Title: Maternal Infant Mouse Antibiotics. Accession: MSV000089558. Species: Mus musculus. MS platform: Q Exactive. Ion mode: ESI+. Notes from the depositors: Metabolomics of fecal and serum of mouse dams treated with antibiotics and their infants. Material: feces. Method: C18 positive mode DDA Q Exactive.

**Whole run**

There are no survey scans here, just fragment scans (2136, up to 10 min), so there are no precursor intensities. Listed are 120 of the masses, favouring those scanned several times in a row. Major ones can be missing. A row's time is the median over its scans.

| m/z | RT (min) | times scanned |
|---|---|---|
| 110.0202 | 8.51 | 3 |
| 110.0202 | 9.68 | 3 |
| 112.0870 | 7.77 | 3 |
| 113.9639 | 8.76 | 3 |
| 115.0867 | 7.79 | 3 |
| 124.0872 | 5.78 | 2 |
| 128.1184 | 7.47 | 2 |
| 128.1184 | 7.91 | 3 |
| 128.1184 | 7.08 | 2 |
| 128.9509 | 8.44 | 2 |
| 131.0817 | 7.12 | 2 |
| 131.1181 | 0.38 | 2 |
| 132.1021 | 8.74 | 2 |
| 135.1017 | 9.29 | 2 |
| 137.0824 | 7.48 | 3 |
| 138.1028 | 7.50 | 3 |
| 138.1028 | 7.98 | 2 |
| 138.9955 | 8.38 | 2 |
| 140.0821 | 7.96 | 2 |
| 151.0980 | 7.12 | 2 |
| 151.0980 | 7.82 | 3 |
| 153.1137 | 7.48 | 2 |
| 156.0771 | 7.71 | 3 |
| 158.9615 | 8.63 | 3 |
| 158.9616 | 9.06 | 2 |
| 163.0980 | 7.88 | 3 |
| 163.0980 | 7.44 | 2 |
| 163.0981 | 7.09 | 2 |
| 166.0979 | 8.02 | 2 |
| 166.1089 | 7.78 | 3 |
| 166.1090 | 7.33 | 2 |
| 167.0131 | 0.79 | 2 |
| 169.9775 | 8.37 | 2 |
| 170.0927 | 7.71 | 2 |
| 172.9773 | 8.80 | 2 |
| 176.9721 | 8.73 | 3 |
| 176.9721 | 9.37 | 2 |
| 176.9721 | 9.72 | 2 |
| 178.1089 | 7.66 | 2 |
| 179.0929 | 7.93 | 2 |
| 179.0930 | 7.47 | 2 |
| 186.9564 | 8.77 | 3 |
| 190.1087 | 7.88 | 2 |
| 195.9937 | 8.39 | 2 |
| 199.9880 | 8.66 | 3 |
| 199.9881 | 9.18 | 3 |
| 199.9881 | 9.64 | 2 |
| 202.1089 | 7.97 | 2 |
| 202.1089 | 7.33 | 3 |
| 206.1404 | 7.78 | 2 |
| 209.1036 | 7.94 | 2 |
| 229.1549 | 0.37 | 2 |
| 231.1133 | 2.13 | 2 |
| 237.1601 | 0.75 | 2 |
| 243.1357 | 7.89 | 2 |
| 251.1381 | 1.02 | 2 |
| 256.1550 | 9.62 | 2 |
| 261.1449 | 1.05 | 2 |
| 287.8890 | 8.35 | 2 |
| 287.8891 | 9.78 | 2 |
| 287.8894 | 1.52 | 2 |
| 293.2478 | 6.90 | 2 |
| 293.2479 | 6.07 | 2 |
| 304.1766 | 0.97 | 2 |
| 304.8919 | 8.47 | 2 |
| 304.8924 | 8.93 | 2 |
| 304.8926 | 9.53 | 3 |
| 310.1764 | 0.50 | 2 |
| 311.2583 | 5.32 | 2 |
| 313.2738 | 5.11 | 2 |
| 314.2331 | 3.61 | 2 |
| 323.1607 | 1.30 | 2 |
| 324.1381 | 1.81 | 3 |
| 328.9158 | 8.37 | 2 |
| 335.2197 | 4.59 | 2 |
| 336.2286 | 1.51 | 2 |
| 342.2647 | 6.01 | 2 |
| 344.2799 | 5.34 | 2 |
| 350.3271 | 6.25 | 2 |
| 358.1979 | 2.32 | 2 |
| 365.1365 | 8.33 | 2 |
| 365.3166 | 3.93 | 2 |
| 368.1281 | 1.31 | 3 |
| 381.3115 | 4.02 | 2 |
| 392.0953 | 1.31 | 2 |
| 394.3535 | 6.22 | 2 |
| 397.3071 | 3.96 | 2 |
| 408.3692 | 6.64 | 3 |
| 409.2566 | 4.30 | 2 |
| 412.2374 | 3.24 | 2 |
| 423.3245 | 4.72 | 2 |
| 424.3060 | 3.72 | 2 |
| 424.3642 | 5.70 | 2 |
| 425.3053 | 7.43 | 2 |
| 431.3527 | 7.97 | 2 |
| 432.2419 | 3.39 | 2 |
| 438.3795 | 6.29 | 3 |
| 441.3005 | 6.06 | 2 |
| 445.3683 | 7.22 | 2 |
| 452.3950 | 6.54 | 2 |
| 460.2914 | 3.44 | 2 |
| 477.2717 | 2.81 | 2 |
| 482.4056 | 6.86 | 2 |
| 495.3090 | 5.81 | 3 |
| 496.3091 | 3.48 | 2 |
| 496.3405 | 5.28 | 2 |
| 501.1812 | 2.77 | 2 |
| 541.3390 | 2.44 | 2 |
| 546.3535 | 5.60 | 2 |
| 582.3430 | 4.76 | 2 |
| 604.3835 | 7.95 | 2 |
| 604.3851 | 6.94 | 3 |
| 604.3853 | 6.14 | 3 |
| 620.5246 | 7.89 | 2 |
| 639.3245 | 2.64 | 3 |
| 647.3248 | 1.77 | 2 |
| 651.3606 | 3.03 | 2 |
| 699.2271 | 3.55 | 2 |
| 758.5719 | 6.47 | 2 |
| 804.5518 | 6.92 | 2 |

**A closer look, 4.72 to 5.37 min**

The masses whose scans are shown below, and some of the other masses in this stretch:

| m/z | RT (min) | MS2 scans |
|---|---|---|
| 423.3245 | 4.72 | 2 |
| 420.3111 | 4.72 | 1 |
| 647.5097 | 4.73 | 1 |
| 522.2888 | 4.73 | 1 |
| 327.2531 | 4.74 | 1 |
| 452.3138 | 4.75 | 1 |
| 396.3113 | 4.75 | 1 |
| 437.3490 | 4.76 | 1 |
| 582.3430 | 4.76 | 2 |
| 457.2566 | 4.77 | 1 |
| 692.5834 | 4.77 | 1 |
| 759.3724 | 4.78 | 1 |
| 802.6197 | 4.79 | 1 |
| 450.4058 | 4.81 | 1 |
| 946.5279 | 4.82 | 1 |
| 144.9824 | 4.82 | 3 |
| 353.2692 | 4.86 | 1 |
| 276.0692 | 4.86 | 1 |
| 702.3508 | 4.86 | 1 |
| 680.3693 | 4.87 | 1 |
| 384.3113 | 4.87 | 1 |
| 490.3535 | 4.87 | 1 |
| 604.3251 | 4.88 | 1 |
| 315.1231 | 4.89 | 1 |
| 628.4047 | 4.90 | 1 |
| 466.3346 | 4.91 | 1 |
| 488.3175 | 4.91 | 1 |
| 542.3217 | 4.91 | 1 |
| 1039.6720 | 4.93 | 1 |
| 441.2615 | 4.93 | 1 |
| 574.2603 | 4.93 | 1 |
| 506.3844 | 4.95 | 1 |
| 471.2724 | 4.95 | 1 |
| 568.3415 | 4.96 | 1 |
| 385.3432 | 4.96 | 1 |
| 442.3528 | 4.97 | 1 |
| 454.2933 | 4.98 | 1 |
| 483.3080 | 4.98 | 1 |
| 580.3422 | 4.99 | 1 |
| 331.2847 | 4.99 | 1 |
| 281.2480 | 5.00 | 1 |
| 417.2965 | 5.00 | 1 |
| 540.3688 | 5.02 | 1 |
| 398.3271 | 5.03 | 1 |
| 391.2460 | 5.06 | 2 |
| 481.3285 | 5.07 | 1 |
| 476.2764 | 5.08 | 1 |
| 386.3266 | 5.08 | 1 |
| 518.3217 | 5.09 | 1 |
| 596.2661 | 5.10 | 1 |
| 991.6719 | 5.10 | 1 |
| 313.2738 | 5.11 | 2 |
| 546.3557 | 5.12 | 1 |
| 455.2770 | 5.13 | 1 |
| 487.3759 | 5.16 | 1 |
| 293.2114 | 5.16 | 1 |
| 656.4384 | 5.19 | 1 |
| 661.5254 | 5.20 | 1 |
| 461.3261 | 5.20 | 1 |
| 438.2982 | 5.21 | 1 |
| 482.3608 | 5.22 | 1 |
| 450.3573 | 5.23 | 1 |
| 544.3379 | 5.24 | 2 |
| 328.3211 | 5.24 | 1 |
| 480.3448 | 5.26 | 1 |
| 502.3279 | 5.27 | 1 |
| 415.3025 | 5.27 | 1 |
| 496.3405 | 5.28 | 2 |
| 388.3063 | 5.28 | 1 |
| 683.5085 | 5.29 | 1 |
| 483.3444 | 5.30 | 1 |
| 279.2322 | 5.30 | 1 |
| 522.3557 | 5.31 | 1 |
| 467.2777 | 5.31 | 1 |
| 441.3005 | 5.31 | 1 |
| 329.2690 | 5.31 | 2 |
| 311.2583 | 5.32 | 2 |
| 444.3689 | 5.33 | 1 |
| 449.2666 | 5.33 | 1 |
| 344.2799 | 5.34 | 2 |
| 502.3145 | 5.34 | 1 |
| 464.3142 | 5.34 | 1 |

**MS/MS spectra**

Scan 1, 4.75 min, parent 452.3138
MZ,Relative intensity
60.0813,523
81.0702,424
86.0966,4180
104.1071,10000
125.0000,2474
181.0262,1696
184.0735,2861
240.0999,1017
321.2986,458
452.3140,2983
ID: Likely formula C22H46NO6P ([M+H]+, ion C22H47NO6P+). Estimated probability 0.96. Likely class: Glycerophospholipids.

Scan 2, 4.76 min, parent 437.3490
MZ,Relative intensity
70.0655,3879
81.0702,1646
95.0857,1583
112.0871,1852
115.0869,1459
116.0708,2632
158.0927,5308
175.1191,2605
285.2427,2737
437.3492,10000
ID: Tentatively the lipid FA 18:2 amide of arginine (C24H44N4O3, [M+H]+). Estimated probability 0.55.

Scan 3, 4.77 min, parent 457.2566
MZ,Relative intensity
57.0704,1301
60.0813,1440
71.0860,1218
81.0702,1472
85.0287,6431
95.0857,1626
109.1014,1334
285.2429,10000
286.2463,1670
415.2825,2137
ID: Tentatively the lipid LPG 14:0 (C20H41O9P, [M+H]+). Estimated probability 0.57.

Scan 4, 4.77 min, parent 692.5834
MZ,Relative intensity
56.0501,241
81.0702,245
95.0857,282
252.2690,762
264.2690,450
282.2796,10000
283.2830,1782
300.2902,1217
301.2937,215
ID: Best ion formula, uncertain: C42H78NO6+. A better scan would help confirm this. Estimated probability 0.73.

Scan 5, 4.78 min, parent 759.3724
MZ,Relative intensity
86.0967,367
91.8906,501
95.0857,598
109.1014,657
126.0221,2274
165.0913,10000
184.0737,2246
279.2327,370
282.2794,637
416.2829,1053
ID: Best ion formula, uncertain: C40H51N6O9+. Estimated probability 0.55.

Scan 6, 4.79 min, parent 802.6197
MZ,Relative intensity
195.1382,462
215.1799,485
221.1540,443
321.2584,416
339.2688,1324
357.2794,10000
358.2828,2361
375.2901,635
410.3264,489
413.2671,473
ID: Tentatively ChenoDeoxyCholic acid, CC(CCC(=O)O)C1CCC2C3C(O)CC4CC(O)CCC4(C)C3CCC12C or a related isomer (C24H40O4, [2M+NH4]+). Another ion of the same compound would help confirm this. Estimated probability 0.64.

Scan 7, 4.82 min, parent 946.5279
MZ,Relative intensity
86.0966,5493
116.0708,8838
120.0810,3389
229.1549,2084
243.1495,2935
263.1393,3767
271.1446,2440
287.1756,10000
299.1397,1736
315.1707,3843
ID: Small ions: 120.0810 C8H10N+, 116.0708 C5H10NO2+, 86.0966 C5H12N+.

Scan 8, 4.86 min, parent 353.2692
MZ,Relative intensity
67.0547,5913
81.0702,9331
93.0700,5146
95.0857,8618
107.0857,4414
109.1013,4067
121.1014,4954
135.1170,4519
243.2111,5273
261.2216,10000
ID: Tentatively the lipid MG 18:3 (C21H36O4, [M+H]+). Estimated probability 0.57.

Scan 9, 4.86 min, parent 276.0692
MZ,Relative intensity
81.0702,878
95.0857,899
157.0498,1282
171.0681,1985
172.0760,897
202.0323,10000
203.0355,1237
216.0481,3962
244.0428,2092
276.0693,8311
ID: Composition C14H14NO3S+; not identified further. Estimated probability 0.99.

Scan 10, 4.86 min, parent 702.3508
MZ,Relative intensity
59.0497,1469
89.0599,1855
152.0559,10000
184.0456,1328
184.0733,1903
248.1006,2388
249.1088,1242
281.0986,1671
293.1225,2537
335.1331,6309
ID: Likely formula C33H53N5O8S ([M+Na]+, ion C33H53N5NaO8S+). A better scan would help confirm this. Estimated probability 0.71.

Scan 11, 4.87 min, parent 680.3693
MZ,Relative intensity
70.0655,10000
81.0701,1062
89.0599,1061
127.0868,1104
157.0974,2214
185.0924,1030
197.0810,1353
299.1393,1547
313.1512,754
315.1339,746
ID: Elutes with scan 10, and together they fit one molecule, C33H53N5O8S, as [M+Na]+ there and [M+H]+ here. So this ion is probably C33H54N5O8S+.

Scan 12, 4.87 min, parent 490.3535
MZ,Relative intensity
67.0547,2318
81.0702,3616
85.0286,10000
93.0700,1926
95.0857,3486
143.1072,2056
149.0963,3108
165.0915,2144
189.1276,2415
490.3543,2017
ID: Tentatively the lipid CAR 22:5;O (C29H47NO5, [M+H]+). Estimated probability 0.77.

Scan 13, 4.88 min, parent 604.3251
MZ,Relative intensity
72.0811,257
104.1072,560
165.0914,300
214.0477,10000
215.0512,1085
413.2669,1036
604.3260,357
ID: Likely formula C34H47NO7 ([M+Na]+, ion C34H47NNaO7+). Estimated probability 0.82.
Structure candidates for C34H47NO7 [M+Na]+, most likely first:
  CC(CCC(=O)O)C1CCC2C3C(O)CC4CC(OC(=O)CC5C(=O)Nc6ccccc65)CCC4(C)C3CC(O)C12C (in silico): 0.17
  other: 0.83

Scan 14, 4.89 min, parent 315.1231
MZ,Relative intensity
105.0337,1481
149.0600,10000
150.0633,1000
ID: [M+H]+ of C18H18O5, probably Diethylene glycol dibenzoate, O=C(OCCOCCOC(=O)c1ccccc1)c1ccccc1. Estimated probability 0.84.
Structure candidates for C18H18O5 [M+H]+, most likely first:
  Diethylene glycol dibenzoate, O=C(OCCOCCOC(=O)c1ccccc1)c1ccccc1: 0.84
  other: 0.16

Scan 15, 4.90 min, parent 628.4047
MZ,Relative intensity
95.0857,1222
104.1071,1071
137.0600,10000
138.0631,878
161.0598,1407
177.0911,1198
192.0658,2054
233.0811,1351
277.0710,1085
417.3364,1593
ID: Best ion formula, uncertain: C33H58NO10+. Estimated probability 0.69.

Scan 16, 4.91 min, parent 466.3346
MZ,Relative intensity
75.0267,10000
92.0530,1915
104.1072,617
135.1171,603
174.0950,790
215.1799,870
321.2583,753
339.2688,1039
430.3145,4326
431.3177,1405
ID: Likely formula C27H47NO3S ([M+H]+, ion C27H48NO3S+). Estimated probability 0.83. Likely class: Steroids and steroid derivatives.
Structure candidates for C27H47NO3S [M+H]+, most likely first:
  CSCCNC(=O)CCC(C)C1CCC2C3CCC4CC(O)CCC4(C)C3CC(O)C12C: 0.16
  CSCCNC(=O)CCC(C)C1CCC2C3C(O)CC4CC(O)CCC4(C)C3CCC12C: 0.11
  CSCCNC(=O)CCC(C)C1CCC2C3CC(O)C4CC(O)CCC4(C)C3CCC12C (in silico): 0.03
  other: 0.70

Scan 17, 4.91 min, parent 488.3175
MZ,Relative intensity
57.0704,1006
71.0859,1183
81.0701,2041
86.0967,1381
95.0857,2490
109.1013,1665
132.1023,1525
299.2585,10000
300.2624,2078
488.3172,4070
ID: Comes out with scan 16, and together they fit one molecule, C27H47NO3S, as [M+H]+ there and [M+Na]+ here. Tentatively CSCCNC(=O)CCC(C)C1CCC2C3CCC4CC(O)CCC4(C)C3CC(O)C12C or a related isomer (C27H47NO3S, [M+Na]+). Another ion of the same compound would help confirm this. Estimated probability 0.51.

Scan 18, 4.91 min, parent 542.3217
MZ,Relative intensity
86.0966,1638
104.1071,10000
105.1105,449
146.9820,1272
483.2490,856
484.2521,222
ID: Likely formula C26H50NO7P ([M+Na]+, ion C26H50NNaO7P+). Estimated probability 0.97. Likely class: Glycerophospholipids.

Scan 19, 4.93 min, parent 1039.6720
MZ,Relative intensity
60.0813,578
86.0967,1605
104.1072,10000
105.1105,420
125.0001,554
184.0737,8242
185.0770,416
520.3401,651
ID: Appears at about the same time as scan 18, and the two masses fit one molecule, C26H50NO7P, as [M+Na]+ there and [2M+H]+ here. So this ion is probably C52H101N2O14P2+.

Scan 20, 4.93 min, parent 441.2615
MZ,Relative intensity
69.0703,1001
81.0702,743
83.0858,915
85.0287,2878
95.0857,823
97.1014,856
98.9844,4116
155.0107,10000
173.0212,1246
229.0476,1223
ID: Tentatively the lipid LPG O-14:1 (C20H41O8P, [M+H]+). Estimated probability 0.62.

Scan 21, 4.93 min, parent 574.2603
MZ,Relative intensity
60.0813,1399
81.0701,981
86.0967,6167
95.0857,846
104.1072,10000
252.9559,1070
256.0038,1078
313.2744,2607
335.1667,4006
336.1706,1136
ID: Small ions: 104.1072 C5H14NO+, 95.0857 C7H11+, 86.0967 C5H12N+, 81.0701 C6H9+, 60.0813 C3H10N+.

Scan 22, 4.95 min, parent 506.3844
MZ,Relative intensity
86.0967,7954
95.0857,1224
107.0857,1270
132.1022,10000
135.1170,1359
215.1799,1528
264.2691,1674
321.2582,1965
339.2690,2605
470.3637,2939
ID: Losses from the precursor: 2 H2O to 470.3637. Likely leucinodeoxycholic acid, CC(C)CC(NC(=O)CCC(C)C1CCC2C3CCC4CC(O)CCC4(C)C3CC(O)C12C)C(=O)O or a close isomer (C30H51NO5, [M+H]+). Estimated probability 0.72. Likely class: Steroids and steroid derivatives.

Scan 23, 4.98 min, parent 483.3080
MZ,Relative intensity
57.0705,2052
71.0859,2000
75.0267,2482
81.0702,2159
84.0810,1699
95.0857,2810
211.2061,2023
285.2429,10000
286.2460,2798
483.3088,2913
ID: Small ions: 95.0857 C7H11+, 84.0810 C5H10N+, 81.0702 C6H9+, 71.0859 C5H11+, 57.0705 C4H9+. Tentative formulas, best first: C25H43N2O7+, score 0.15.

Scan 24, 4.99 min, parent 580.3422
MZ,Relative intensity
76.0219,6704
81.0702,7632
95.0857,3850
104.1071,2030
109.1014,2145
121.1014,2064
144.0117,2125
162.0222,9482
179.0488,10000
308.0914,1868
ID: Likely formula C30H49N3O6S ([M+H]+, ion C30H50N3O6S+). Estimated probability 0.88. Likely class: Carboxylic acids and derivatives.
Structure candidates for C30H49N3O6S [M+H]+, most likely first:
  CC(C)=CCCC(C)=CCCC(C)=CCCC(C)=CCSCC(NC(=O)CCC(N)C(=O)O)C(=O)NCC(=O)O: 0.47
  CC(C)=CCCC(C)=CCCC(C)=CCCC(C)=CCNC(CCC(=O)NC(CS)C(=O)NCC(=O)O)C(=O)O: 0.14
  other: 0.39

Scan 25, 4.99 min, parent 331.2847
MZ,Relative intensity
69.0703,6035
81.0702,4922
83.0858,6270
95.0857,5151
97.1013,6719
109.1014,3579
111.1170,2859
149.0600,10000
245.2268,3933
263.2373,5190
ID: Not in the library, but it fragments like Methyl 12-hydroxyoctadecanoate (CCCCCCC(O)CCCCCCCCCCC(=O)OC) offset by +15.9949 = +O. (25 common, 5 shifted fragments) Likely C19H38O4, observed as [M+H]+. The link is tentative.

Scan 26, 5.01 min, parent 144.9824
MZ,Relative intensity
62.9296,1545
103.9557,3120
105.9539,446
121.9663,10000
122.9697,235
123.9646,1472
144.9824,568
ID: Likely inorganic or metal-containing ion. Estimated probability 0.80.

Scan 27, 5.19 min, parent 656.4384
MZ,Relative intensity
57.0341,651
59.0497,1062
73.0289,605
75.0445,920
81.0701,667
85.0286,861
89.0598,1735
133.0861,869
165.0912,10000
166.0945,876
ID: Small ions: 165.0912 C10H13O2+, 133.0861 C6H13O3+, 89.0598 C4H9O2+, 75.0445 C3H7O2+, 59.0497 C3H7O+. Tentative formulas, best first: C35H62NO10+, score 0.70. Top candidate: [M+NH4]+ of C35H58O10.

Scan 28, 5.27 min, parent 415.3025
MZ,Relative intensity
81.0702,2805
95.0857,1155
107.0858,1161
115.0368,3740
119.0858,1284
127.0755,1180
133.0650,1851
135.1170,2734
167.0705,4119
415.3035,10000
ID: Likely formula C21H44O6 ([M+Na]+, ion C21H44NaO6+). A better scan would help confirm this. Estimated probability 0.78.

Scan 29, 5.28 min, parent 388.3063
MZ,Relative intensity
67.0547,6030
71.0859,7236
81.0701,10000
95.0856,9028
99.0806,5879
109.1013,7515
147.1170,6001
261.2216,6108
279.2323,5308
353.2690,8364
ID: Losses from the precursor: H2O + NH3 to 353.2690. Likely formula C21H38O5 ([M+NH4]+, ion C21H42NO5+). Estimated probability 0.99.

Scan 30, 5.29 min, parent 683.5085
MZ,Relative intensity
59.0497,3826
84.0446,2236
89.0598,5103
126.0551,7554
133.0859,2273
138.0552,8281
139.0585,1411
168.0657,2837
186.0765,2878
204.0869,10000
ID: Best ion formula, uncertain: C37H72NaO9+. Another ion of the same compound would help confirm this. Some main peaks are unassigned, so the spectrum may be mixed.

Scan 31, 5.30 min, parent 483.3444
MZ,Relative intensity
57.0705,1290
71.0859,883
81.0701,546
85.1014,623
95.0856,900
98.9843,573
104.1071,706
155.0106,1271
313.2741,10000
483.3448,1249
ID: Best ion formula, uncertain: C29H48NaO4+. Another ion of the same compound would help confirm this. Estimated probability 0.79.

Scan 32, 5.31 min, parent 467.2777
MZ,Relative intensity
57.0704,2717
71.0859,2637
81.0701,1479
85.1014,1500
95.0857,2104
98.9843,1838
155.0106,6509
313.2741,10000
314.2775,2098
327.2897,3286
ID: Best ion formula, uncertain: C22H44O8P+. Estimated probability 0.68.

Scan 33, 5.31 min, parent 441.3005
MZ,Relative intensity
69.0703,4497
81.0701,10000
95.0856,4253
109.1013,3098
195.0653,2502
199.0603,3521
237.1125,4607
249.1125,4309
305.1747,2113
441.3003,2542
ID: Likely formula C28H40O4 ([M+H]+, ion C28H41O4+). Estimated probability 0.88.
Structure candidates for C28H40O4 [M+H]+, most likely first:
  CC(C)=CCCC(C)=CCC1(CC=C(C)C)C(=O)C(CC=C(C)C)=C(O)C(C(=O)O)=C1C: 0.05
  CC(=O)C1=C(O)C2(CC=C(C)C)CC(CC=C(C)C)C(C)(C)C(CC=C(C)C)(C1=O)C2=O: 0.04
  CC(C)=CCC(=O)C1=C(O)C2(C)CC(CC=C(C)C)C(C)(C)C(CC=C(C)C)(C1=O)C2=O: 0.04
  CC(=O)c1c(O)cc(OCC=C(C)CCC=C(C)C)c(CC=C(C)CCC=C(C)C)c1O: 0.03
  other: 0.84

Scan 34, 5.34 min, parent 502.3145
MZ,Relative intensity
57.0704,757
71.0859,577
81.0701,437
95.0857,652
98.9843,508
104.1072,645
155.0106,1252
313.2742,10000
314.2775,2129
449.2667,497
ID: Probably LPG 16:0, C22H45O9P, as [M+NH4]+. Estimated probability 0.75.

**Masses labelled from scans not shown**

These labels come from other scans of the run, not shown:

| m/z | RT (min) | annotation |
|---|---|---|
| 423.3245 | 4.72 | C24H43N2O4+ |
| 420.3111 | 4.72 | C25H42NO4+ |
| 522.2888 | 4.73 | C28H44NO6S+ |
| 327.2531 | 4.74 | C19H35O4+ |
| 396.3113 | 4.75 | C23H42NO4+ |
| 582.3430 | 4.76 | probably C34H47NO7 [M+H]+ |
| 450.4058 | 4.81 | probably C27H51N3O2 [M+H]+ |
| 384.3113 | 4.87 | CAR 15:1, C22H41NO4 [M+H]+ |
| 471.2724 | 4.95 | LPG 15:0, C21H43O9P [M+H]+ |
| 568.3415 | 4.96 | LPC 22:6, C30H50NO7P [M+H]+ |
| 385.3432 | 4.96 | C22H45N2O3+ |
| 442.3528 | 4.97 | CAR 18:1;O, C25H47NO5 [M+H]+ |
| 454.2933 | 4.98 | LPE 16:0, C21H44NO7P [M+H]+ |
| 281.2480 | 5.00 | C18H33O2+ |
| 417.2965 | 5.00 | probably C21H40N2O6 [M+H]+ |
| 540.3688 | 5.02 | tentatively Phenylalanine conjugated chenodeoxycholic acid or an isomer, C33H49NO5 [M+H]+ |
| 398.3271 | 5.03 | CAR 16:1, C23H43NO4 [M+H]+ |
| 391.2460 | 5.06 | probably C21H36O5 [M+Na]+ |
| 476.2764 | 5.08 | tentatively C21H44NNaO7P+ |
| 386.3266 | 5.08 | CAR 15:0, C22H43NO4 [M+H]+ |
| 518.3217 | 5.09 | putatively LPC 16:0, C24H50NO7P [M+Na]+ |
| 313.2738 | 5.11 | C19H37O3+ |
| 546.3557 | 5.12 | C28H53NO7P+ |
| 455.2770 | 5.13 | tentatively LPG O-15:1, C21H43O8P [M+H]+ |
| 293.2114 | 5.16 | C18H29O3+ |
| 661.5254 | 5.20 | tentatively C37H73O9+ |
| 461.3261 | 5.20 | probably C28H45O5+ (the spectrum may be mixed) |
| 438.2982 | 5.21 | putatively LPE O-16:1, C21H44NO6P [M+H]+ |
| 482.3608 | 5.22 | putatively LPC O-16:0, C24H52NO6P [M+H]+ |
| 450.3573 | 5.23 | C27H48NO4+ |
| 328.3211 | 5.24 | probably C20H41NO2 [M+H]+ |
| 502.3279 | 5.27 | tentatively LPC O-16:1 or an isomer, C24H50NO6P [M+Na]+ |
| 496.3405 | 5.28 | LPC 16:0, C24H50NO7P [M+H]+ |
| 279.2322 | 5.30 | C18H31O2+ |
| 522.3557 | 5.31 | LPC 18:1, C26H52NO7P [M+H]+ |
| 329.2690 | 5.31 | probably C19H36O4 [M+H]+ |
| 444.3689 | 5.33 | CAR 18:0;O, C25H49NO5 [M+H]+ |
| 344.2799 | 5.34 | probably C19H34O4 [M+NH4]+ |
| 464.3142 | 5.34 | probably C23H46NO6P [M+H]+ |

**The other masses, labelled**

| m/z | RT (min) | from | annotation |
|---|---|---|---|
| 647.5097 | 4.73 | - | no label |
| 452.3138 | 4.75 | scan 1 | probably C22H46NO6P [M+H]+ |
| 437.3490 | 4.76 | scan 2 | tentatively FA 18:2 amide of arginine, C24H44N4O3 [M+H]+ |
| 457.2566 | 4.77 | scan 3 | tentatively LPG 14:0, C20H41O9P [M+H]+ |
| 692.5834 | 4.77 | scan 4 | tentatively C42H78NO6+ |
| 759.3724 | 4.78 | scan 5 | tentatively C40H51N6O9+ |
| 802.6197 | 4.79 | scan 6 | tentatively ChenoDeoxyCholic acid or an isomer, C24H40O4 [2M+NH4]+ |
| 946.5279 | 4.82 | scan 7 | no label |
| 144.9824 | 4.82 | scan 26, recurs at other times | probably an inorganic or metal-containing ion (perhaps background, or a peak's tail) |
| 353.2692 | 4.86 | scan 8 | tentatively MG 18:3, C21H36O4 [M+H]+ |
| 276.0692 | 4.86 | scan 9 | C14H14NO3S+ |
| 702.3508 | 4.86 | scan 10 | probably C33H53N5O8S [M+Na]+ |
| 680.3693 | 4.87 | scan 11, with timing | probably [M+H]+ of the molecule that gives 702.3508 (C33H53N5O8S) |
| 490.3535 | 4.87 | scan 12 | tentatively CAR 22:5;O, C29H47NO5 [M+H]+ |
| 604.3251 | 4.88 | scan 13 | probably C34H47NO7 [M+Na]+ |
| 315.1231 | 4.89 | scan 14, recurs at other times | likely Diethylene glycol dibenzoate, C18H18O5 [M+H]+, usually a lab contaminant (perhaps background, or a peak's tail) |
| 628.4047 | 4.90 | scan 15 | tentatively C33H58NO10+ |
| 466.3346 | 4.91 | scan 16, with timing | probably [M+H]+ of the molecule that gives 488.3175 (C27H47NO3S) |
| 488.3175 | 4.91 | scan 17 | tentatively CSCCNC(=O)CCC(C)C1CCC2C3CCC4CC(O)CCC4(C)C3CC(O)C12C or an isomer, C27H47NO3S [M+Na]+ |
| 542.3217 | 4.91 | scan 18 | probably C26H50NO7P [M+Na]+ |
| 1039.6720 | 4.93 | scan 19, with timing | probably [2M+H]+ of the molecule that gives 542.3217 (C26H50NO7P) |
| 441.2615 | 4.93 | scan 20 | tentatively LPG O-14:1, C20H41O8P [M+H]+ |
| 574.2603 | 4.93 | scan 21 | no label |
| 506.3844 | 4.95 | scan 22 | likely leucinodeoxycholic acid or an isomer, C30H51NO5 [M+H]+ |
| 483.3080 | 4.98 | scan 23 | no label |
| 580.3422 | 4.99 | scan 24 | probably C30H49N3O6S [M+H]+ |
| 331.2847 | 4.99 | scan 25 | probably C19H38O4 [M+H]+ |
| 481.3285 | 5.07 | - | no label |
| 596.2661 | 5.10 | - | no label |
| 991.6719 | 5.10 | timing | probably [2M+H]+ of the molecule that gives 518.3217 (putatively LPC 16:0) |
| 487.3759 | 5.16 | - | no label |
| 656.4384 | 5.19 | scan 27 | no label |
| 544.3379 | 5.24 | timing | probably [M+Na]+ of the molecule that gives 522.3557 (LPC 18:1) |
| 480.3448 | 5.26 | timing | probably [M+H]+ of the molecule that gives 502.3279 (tentatively LPC O-16:1 or an isomer) |
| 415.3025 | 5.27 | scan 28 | probably C21H44O6 [M+Na]+ |
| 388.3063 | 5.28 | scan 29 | probably C21H38O5 [M+NH4]+ |
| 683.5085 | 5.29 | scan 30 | tentatively C37H72NaO9+ (the spectrum may be mixed) |
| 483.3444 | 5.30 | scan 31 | tentatively C29H48NaO4+ |
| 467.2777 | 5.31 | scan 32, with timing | probably [M+H-H2O]+ of the molecule that gives 502.3145 (likely LPG 16:0) |
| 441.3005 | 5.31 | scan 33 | probably C28H40O4 [M+H]+ |
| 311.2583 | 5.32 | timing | probably [M+H-H2O]+ of the molecule that gives 329.2690 (C19H36O4) |
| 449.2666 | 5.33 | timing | probably [M+H-2H2O]+ of the molecule that gives 502.3145 (likely LPG 16:0) |
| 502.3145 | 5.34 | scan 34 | likely LPG 16:0, C22H45O9P [M+NH4]+ |

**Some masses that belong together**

- At 4.86 min, 2 masses probably come from one molecule, C33H53N5O8S: 702.3508 [M+Na]+ and 680.3693 [M+H]+.
- At 4.91 min, 2 masses probably come from one molecule, tentatively CSCCNC(=O)CCC(C)C1CCC2C3CCC4CC(O)CCC4(C)C3CC(O)C12C or an isomer (C27H47NO3S): 488.3175 [M+Na]+ and 466.3346 [M+H]+.
- At 4.91 min, 2 masses probably come from one molecule, C26H50NO7P: 542.3217 [M+Na]+ and 1039.6720 [2M+H]+.
- At 5.09 min, 2 masses probably come from one molecule, putatively LPC 16:0 (C24H50NO7P): 518.3217 [M+Na]+ and 991.6719 [2M+H]+.
- At 5.27 min, 2 masses probably come from one molecule, tentatively LPC O-16:1 or an isomer (C24H50NO6P): 502.3279 [M+Na]+ and 480.3448 [M+H]+.
- At 5.31 min, 2 masses probably come from one molecule, LPC 18:1 (C26H52NO7P): 522.3557 [M+H]+ and 544.3379 [M+Na]+.
- At 5.31 min, 2 masses probably come from one molecule, C19H36O4: 329.2690 [M+H]+ and 311.2583 [M+H-H2O]+.
- At 5.34 min, 3 masses probably come from one molecule, likely LPG 16:0 (C22H45O9P): 502.3145 [M+NH4]+, 467.2777 [M+H-H2O]+ and 449.2666 [M+H-2H2O]+.